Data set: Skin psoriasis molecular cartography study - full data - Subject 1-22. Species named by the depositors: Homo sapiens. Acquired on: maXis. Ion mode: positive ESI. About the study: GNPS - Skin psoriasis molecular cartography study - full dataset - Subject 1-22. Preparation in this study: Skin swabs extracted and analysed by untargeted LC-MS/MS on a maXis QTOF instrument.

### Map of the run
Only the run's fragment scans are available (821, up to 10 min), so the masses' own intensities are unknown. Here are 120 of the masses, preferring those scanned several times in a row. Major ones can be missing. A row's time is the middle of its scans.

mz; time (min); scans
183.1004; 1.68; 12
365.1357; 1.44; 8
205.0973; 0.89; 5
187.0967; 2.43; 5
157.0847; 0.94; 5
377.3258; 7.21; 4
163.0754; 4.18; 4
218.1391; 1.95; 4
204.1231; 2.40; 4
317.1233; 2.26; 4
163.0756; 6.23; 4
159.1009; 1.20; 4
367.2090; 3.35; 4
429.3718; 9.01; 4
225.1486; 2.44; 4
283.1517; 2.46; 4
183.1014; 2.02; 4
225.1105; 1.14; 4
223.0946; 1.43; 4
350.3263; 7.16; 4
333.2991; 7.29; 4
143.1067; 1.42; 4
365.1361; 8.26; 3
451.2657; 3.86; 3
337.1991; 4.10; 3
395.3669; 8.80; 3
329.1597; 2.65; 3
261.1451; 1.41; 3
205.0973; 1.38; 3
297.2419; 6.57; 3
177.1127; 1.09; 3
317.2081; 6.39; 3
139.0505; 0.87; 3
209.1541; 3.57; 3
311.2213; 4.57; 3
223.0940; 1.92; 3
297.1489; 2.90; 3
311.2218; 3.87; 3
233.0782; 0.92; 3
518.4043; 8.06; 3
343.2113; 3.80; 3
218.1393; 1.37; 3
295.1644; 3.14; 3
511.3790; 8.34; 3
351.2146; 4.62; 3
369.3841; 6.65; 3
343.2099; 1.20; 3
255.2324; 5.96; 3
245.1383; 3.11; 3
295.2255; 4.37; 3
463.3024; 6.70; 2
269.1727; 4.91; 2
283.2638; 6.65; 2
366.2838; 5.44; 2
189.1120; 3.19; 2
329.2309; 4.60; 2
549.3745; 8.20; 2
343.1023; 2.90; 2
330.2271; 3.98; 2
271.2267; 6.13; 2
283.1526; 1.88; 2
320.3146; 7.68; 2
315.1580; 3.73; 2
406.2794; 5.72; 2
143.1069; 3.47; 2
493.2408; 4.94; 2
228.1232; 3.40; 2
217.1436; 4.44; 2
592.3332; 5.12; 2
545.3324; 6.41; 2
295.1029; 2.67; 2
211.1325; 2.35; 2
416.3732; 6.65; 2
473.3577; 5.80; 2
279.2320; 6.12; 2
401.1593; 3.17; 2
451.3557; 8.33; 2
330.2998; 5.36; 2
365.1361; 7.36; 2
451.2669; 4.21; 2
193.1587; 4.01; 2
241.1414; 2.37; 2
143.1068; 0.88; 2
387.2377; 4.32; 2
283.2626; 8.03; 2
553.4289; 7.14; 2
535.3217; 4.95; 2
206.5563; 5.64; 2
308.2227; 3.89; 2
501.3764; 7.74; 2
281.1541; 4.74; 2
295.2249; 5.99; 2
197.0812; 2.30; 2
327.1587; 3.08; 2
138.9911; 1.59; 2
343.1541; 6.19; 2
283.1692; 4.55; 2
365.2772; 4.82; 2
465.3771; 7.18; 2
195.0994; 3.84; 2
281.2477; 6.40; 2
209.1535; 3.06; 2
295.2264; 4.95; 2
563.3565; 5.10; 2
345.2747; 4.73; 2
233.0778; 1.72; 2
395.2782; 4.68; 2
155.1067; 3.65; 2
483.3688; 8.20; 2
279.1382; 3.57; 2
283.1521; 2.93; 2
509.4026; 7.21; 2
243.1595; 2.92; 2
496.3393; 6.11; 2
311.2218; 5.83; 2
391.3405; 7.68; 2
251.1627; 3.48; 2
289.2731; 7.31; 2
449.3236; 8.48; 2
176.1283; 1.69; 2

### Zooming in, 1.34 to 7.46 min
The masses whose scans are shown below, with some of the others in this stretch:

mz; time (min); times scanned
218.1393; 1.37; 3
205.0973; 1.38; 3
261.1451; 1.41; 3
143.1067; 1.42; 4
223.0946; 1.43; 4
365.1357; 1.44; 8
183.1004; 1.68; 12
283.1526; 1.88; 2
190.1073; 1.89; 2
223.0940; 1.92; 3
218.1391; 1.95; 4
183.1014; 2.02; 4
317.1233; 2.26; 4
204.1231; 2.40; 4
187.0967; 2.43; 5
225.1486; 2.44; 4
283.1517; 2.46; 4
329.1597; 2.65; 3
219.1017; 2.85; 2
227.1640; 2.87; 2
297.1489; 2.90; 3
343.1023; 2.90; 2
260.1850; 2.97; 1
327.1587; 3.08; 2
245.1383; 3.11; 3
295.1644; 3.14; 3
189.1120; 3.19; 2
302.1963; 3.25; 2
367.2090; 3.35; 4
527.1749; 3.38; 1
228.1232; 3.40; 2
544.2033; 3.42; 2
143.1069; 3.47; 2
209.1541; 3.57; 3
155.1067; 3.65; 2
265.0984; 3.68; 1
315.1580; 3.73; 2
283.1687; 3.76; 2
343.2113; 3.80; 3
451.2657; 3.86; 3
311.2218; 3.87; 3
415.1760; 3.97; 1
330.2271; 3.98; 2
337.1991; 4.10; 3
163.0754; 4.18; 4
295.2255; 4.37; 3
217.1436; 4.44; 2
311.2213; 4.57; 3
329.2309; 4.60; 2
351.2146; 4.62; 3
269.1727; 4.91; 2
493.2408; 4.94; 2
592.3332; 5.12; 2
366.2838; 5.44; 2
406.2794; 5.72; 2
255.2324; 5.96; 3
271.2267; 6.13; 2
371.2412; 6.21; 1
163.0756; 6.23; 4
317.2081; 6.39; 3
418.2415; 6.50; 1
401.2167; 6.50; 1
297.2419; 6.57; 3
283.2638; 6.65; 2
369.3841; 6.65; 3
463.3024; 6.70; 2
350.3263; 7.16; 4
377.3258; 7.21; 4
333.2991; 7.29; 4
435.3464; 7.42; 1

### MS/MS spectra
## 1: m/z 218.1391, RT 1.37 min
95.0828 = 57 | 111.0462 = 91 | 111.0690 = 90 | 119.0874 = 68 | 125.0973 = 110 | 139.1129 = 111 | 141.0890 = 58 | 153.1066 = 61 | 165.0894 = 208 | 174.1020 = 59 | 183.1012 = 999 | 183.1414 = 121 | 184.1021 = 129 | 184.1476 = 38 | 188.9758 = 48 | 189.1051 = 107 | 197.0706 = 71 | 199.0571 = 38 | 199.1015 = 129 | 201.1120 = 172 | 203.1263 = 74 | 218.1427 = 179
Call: Ion formula C10H20NO4+; adduct and structure open.

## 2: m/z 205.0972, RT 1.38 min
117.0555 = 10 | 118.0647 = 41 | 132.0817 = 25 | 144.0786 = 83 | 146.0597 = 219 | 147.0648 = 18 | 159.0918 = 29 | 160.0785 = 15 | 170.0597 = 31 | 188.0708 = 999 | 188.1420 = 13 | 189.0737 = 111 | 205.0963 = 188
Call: Ion formula C11H13N2O2+; adduct and structure open. Class: Indoles and derivatives.

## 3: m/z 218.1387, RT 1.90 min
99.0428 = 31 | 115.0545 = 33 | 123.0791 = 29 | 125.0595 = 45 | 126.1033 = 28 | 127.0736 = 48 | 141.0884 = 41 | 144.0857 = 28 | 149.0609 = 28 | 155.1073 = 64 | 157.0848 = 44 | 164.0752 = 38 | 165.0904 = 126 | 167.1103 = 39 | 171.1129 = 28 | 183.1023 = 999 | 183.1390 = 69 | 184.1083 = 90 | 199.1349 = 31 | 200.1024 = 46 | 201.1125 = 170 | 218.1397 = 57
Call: Ion formula C10H20NO4+; adduct and structure open.

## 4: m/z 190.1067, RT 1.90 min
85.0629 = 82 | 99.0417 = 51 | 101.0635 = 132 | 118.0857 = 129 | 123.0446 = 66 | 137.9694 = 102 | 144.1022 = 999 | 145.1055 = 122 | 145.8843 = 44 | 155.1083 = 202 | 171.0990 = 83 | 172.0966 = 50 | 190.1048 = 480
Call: Ion formula C8H16NO4+; adduct and structure open. Class: Carboxylic acids and derivatives.

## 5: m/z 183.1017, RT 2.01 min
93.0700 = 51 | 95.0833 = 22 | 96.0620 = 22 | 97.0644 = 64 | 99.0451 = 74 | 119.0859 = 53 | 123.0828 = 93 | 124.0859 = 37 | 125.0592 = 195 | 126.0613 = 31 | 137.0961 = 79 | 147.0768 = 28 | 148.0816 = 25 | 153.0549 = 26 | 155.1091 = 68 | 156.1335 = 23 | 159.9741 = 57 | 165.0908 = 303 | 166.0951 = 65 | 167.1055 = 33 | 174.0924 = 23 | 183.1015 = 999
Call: Ion formula C10H15O3+; adduct and structure open.

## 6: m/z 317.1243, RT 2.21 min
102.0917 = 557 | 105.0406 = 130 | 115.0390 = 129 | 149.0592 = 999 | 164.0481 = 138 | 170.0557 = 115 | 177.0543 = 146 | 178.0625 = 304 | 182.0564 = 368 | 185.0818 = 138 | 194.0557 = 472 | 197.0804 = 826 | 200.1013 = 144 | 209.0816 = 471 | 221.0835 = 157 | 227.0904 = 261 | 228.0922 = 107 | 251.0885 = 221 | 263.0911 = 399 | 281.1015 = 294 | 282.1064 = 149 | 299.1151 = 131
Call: Ion formula C14H21O8+; adduct and structure open. Possibly formed in the source.

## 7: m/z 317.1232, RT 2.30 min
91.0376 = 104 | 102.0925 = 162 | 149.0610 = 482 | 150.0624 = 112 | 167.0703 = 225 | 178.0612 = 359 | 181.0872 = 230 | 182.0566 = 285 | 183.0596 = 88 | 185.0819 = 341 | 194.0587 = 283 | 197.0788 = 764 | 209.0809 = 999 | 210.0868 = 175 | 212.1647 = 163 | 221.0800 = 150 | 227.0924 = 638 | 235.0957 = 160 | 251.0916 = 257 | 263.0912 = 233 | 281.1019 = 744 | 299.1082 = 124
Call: Ion formula C14H21O8+; adduct and structure open. Possibly formed in the source.

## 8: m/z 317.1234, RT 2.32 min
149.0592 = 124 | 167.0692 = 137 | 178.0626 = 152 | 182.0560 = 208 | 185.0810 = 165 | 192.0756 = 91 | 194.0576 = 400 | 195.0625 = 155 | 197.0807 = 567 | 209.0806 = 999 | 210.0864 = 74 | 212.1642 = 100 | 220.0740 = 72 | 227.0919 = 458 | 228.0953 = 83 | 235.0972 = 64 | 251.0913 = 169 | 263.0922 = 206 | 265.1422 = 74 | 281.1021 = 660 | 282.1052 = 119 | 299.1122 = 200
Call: Ion C14H21O8+, likely [M+H]+ of C14H20O8; structure open.

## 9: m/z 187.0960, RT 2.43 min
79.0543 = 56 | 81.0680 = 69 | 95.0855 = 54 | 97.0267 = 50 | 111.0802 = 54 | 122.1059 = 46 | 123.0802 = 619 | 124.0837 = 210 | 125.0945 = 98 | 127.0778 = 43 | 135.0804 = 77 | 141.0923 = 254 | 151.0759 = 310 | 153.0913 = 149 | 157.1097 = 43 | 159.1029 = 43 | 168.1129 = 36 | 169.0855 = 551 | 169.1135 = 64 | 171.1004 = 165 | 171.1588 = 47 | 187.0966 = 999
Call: Ion C9H15O4+, likely [M+H]+ of C9H14O4; structure open.

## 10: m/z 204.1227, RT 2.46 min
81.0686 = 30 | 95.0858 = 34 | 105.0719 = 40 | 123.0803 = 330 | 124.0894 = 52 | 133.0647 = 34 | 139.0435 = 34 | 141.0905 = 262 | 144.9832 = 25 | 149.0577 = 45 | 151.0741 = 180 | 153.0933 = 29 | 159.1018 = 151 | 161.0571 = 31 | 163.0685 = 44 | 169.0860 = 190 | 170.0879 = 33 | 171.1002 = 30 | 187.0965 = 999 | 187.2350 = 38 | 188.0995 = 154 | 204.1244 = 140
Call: Comes out with scan 9, and the two masses fit one molecule, C9H14O4, as [M+H]+ there and [M+NH4]+ here. That would make the ion C9H18NO4+.

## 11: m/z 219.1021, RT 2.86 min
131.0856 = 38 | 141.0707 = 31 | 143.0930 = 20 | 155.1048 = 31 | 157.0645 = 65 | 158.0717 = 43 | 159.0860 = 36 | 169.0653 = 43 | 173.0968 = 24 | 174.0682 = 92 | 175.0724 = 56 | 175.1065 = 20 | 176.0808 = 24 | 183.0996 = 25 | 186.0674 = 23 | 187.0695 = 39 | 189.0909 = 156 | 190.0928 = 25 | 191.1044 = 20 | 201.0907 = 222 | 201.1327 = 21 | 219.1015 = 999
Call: Ion formula C13H15O3+; adduct and structure open.
Chance of each structure: COc1cc(C2OCC3COCC32)ccc1O as [M+H-H2O]+: 0.31 | CC(=O)c1ccc2c(c1)C(O)C(C(C)(C)O)O2 as [M+H-H2O]+: 0.04 | COc1cc2c(cc1O)C=C1COCC1C2 as [M+H]+ (in silico): 0.04 | something else: 0.61

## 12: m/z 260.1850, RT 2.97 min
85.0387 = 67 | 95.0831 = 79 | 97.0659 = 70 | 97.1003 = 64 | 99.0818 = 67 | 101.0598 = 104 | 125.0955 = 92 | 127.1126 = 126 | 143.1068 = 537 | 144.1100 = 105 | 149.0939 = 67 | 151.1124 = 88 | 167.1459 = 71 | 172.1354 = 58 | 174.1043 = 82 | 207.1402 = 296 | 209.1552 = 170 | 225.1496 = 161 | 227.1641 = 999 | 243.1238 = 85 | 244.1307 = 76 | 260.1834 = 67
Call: Best ion formula, uncertain: C13H26NO4+.

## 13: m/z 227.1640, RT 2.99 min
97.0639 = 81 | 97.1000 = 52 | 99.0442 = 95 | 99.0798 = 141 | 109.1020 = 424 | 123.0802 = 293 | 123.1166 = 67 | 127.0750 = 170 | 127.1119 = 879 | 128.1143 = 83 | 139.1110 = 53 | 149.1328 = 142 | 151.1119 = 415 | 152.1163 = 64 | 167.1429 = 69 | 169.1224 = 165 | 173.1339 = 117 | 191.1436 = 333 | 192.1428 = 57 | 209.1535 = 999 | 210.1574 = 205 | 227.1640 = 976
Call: Ion formula C13H23O3+; adduct and structure open.

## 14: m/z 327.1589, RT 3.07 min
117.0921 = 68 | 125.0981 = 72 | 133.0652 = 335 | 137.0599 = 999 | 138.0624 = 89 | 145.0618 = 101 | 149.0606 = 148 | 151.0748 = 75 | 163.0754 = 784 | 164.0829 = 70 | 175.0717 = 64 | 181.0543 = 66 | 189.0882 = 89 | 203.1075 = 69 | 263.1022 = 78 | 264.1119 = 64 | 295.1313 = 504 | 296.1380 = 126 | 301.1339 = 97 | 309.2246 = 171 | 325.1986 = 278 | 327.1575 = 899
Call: Ion formula C20H23O4+; adduct and structure open.

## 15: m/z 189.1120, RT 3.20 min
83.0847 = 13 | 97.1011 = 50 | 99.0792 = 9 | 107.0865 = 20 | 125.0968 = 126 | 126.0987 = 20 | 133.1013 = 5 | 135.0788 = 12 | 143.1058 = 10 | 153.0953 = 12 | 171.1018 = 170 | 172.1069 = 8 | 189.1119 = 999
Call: Neutral formula C9H16O4 ([M+H]+); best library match Azelaic acid, SMILES C(CCCCCCC(=O)O)C(=O)O. Shorthand FA 9:1;O2.

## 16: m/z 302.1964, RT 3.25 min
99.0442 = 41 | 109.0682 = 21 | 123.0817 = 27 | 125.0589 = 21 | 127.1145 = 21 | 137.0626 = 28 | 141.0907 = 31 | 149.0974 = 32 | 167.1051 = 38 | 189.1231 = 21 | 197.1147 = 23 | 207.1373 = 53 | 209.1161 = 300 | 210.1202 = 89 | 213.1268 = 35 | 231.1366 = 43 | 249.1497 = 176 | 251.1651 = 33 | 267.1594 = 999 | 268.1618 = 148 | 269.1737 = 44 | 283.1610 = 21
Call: Ion C15H28NO5+, likely [M+NH4]+ of C15H24O5; structure open.

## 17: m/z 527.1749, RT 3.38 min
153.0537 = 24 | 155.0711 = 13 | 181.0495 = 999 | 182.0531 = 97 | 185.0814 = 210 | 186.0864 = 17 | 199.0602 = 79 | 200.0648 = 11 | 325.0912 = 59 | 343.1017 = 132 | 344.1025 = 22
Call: [M+H]+ of C24H30O13; a weak lead is COc1cc(C(=O)OCC2OC(Oc3cc(OC)c(OC)c(OC)c3)C(O)C(O)C2O)cc(OC)c1O or something close to it.
Chance of each structure for C24H30O13 [M+H]+: COc1cc(C(=O)OCC2OC(Oc3cc(OC)c(OC)c(OC)c3)C(O)C(O)C2O)cc(OC)c1O: 0.12 | COc1cc(OC)c(OC2OC(COC(=O)c3cc(OC)c(O)c(OC)c3)C(O)C(O)C2O)c(OC)c1 (in silico): 0.04 | something else: 0.84

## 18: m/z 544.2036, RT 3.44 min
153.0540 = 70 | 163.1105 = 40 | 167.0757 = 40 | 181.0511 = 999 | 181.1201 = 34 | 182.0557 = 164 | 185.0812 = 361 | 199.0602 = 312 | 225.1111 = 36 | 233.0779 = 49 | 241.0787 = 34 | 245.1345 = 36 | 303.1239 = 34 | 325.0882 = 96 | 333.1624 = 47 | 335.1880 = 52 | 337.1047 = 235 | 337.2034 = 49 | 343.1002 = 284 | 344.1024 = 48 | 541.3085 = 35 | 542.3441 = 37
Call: Elutes with scan 17, and together they fit one molecule, C24H30O13, as [M+H]+ there and [M+NH4]+ here. The ion is then C24H34NO13+.

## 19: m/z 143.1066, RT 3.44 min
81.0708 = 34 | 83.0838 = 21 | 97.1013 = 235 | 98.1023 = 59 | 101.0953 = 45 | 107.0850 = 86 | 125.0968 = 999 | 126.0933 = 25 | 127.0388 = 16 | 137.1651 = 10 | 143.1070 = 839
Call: Ion formula C8H15O2+; adduct and structure open. Class: Lactones.

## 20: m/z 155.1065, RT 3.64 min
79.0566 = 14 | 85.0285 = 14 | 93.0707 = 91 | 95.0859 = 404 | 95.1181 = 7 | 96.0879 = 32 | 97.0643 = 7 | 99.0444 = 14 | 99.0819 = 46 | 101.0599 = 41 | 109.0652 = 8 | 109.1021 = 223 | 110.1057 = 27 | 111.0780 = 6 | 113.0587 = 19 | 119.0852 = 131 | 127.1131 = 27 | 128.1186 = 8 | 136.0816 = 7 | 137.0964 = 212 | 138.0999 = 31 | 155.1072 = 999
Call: Ion formula C9H15O2+; adduct and structure open.

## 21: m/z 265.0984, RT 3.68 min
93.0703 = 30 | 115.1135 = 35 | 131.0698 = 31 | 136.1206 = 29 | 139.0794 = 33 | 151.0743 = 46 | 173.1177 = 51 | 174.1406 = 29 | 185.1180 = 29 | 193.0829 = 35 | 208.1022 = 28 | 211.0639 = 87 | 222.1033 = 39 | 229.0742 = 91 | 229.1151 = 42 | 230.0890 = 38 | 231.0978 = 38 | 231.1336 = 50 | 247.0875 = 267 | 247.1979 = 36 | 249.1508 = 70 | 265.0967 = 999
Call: Neutral losses: H2O to 247.0875. Low-mass fragments fit 93.0703 C7H9+. Ranked ion formulas (unconfirmed): C16H13N2O2+ 0.46. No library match.

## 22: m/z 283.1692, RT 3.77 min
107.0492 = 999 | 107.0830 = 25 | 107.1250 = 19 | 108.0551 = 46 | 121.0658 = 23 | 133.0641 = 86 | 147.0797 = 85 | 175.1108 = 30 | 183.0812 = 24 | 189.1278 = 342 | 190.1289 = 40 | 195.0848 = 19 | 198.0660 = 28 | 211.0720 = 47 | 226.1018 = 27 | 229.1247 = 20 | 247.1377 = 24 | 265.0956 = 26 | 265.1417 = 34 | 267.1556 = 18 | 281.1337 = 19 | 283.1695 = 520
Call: Ion formula C19H23O2+; adduct and structure open.
Chance of each structure for C19H24O3 [M+H-H2O]+: Centrolobol, Oc1ccc(CCCCC(O)CCc2ccc(O)cc2)cc1: 0.10 | something else: 0.90

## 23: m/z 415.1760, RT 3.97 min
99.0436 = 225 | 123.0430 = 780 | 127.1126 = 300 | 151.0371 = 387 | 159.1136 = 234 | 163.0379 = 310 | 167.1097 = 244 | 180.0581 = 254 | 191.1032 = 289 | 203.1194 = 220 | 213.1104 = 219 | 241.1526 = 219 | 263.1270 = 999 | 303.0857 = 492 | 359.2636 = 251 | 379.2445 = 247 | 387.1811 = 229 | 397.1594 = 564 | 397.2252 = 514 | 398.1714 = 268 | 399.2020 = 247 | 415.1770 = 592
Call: Neutral losses: CO to 387.1811. Best ion formula, uncertain: C23H27O7+.

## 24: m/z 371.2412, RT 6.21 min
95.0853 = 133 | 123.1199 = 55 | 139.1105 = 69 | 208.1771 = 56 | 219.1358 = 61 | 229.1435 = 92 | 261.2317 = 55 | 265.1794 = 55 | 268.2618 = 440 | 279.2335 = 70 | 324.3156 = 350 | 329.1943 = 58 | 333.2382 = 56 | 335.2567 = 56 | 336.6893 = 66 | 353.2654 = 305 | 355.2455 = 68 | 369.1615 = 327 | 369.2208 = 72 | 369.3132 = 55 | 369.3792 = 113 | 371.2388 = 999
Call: Neutral losses: C3H6 to 329.1943. Low-mass fragments fit 95.0853 C7H11+. No confident formula. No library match.

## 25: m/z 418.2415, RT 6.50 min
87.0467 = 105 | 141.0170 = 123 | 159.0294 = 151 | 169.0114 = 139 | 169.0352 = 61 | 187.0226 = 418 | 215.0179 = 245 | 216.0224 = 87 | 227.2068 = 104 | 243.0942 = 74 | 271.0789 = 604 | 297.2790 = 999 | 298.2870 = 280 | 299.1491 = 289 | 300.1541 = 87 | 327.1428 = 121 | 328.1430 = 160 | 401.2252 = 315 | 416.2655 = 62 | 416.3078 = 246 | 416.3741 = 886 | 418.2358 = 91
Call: Best ion formula, uncertain: C20H36NO8+. Another ion of the same compound would help confirm this. Some main peaks are unassigned, so the spectrum may be mixed.

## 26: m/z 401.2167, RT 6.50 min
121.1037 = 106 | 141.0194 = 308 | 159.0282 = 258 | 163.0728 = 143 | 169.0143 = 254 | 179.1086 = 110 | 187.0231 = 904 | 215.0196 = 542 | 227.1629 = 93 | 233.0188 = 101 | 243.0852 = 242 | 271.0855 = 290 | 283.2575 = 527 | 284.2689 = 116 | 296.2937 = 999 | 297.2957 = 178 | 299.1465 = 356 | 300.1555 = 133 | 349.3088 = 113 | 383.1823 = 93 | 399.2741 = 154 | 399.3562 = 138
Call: Ion C20H33O8+, likely [M+H]+ of C20H32O8; structure open.

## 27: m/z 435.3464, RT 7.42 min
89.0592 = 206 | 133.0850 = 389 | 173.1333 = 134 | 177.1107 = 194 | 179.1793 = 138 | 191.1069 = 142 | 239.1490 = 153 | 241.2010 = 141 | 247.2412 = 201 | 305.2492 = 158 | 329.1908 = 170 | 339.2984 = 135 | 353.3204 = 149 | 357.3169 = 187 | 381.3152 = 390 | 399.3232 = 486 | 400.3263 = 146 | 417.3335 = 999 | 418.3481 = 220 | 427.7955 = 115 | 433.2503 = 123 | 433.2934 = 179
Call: Neutral losses: H2O to 417.3335, 2 H2O to 399.3232, 3 H2O to 381.3152. Ion C27H47O4+, likely [M+H]+ of C27H46O4; structure open.
Chance of each structure for C27H46O4 [M+H]+: CC(C)CCCC(C)C1CCC2C3CC(=O)OC4(O)CC(O)CCC4(C)C3CCC12C (in silico): 0.05 | CC(C)CCCC(C)C1CCC2C3CCC(CC(=O)O)C(C)(CC(=O)O)C3CCC12C: 0.05 | CC(C)CCCC(C)C1CCC2C(CC(=O)O)C(C3(C)CCC(O)CC3=O)CCC12C: 0.04 | CC(C)CCCC(C)C1CCC2C3C(O)C=C4CC(O)CCC4(CO)C3(O)CCC12C: 0.04 | CC(C)CCCC(C)C1CCC2C3CC(O)C4(O)CC(O)CC(=O)C4(C)C3CCC12C: 0.04 | something else: 0.78

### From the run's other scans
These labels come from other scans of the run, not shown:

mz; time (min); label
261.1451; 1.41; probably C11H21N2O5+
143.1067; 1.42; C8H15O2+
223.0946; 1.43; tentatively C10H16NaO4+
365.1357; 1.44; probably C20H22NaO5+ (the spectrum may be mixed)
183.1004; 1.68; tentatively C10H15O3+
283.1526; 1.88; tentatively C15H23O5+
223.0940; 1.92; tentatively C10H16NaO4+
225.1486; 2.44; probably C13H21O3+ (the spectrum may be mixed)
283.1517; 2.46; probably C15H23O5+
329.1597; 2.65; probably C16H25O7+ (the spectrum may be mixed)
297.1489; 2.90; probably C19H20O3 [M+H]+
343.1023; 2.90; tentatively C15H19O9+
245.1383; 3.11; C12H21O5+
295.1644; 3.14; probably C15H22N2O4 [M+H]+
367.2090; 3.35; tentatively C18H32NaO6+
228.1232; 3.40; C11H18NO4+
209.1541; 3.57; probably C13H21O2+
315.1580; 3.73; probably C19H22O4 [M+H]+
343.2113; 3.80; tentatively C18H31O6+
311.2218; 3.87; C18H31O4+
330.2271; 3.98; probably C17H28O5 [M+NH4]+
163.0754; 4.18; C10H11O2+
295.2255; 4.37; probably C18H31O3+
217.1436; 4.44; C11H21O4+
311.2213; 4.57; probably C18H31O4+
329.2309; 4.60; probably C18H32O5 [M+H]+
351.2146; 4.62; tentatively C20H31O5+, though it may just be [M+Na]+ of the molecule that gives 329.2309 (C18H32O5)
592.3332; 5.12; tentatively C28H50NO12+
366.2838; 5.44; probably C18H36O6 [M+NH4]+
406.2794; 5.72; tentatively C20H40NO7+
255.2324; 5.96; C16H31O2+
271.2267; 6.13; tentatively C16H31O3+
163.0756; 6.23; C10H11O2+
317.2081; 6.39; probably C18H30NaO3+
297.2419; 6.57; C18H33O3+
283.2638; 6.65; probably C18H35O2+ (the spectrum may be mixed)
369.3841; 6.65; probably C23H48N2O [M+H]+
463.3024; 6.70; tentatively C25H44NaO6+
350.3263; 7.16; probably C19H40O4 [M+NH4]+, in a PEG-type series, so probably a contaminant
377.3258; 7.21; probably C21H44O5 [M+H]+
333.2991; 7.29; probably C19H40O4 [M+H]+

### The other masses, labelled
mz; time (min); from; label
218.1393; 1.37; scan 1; C10H20NO4+
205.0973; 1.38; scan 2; C11H13N2O2+
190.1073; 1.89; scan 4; C8H16NO4+
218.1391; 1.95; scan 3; C10H20NO4+
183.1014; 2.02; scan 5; C10H15O3+
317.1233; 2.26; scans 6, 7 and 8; probably C14H20O8 [M+H]+
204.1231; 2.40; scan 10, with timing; probably [M+NH4]+ of the molecule that gives 187.0967 (C9H14O4)
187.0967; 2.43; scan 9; probably C9H14O4 [M+H]+
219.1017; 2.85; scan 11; C13H15O3+
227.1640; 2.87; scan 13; C13H23O3+
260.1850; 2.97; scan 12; tentatively C13H26NO4+
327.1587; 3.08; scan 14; C20H23O4+
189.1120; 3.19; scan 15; putatively Azelaic acid, C9H16O4 [M+H]+
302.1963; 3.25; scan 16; probably C15H24O5 [M+NH4]+
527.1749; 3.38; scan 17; tentatively COc1cc(C(=O)OCC2OC(Oc3cc(OC)c(OC)c(OC)c3)C(O)C(O)C2O)cc(OC)c1O or an isomer, C24H30O13 [M+H]+
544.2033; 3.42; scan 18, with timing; probably [M+NH4]+ of the molecule that gives 527.1749 (C24H30O13)
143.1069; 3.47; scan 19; C8H15O2+
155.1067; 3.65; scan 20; C9H15O2+
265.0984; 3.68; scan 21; unknown
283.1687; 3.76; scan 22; C19H23O2+
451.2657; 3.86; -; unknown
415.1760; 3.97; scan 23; tentatively C23H27O7+
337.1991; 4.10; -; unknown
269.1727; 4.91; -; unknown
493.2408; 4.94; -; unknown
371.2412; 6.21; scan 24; unknown
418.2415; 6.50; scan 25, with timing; probably [M+NH4]+ of the molecule that gives 401.2167 (C20H32O8)
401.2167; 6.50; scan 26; probably C20H32O8 [M+H]+
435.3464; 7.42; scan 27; probably C27H46O4 [M+H]+

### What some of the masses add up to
- At 2.43 min, 2 masses probably come from one molecule, C9H14O4: 187.0967 [M+H]+ and 204.1231 [M+NH4]+.
- At 3.38 min, 2 masses probably come from one molecule, tentatively COc1cc(C(=O)OCC2OC(Oc3cc(OC)c(OC)c(OC)c3)C(O)C(O)C2O)cc(OC)c1O or an isomer (C24H30O13): 527.1749 [M+H]+ and 544.2033 [M+NH4]+.
- At 6.50 min, 2 masses probably come from one molecule, C20H32O8: 401.2167 [M+H]+ and 418.2415 [M+NH4]+.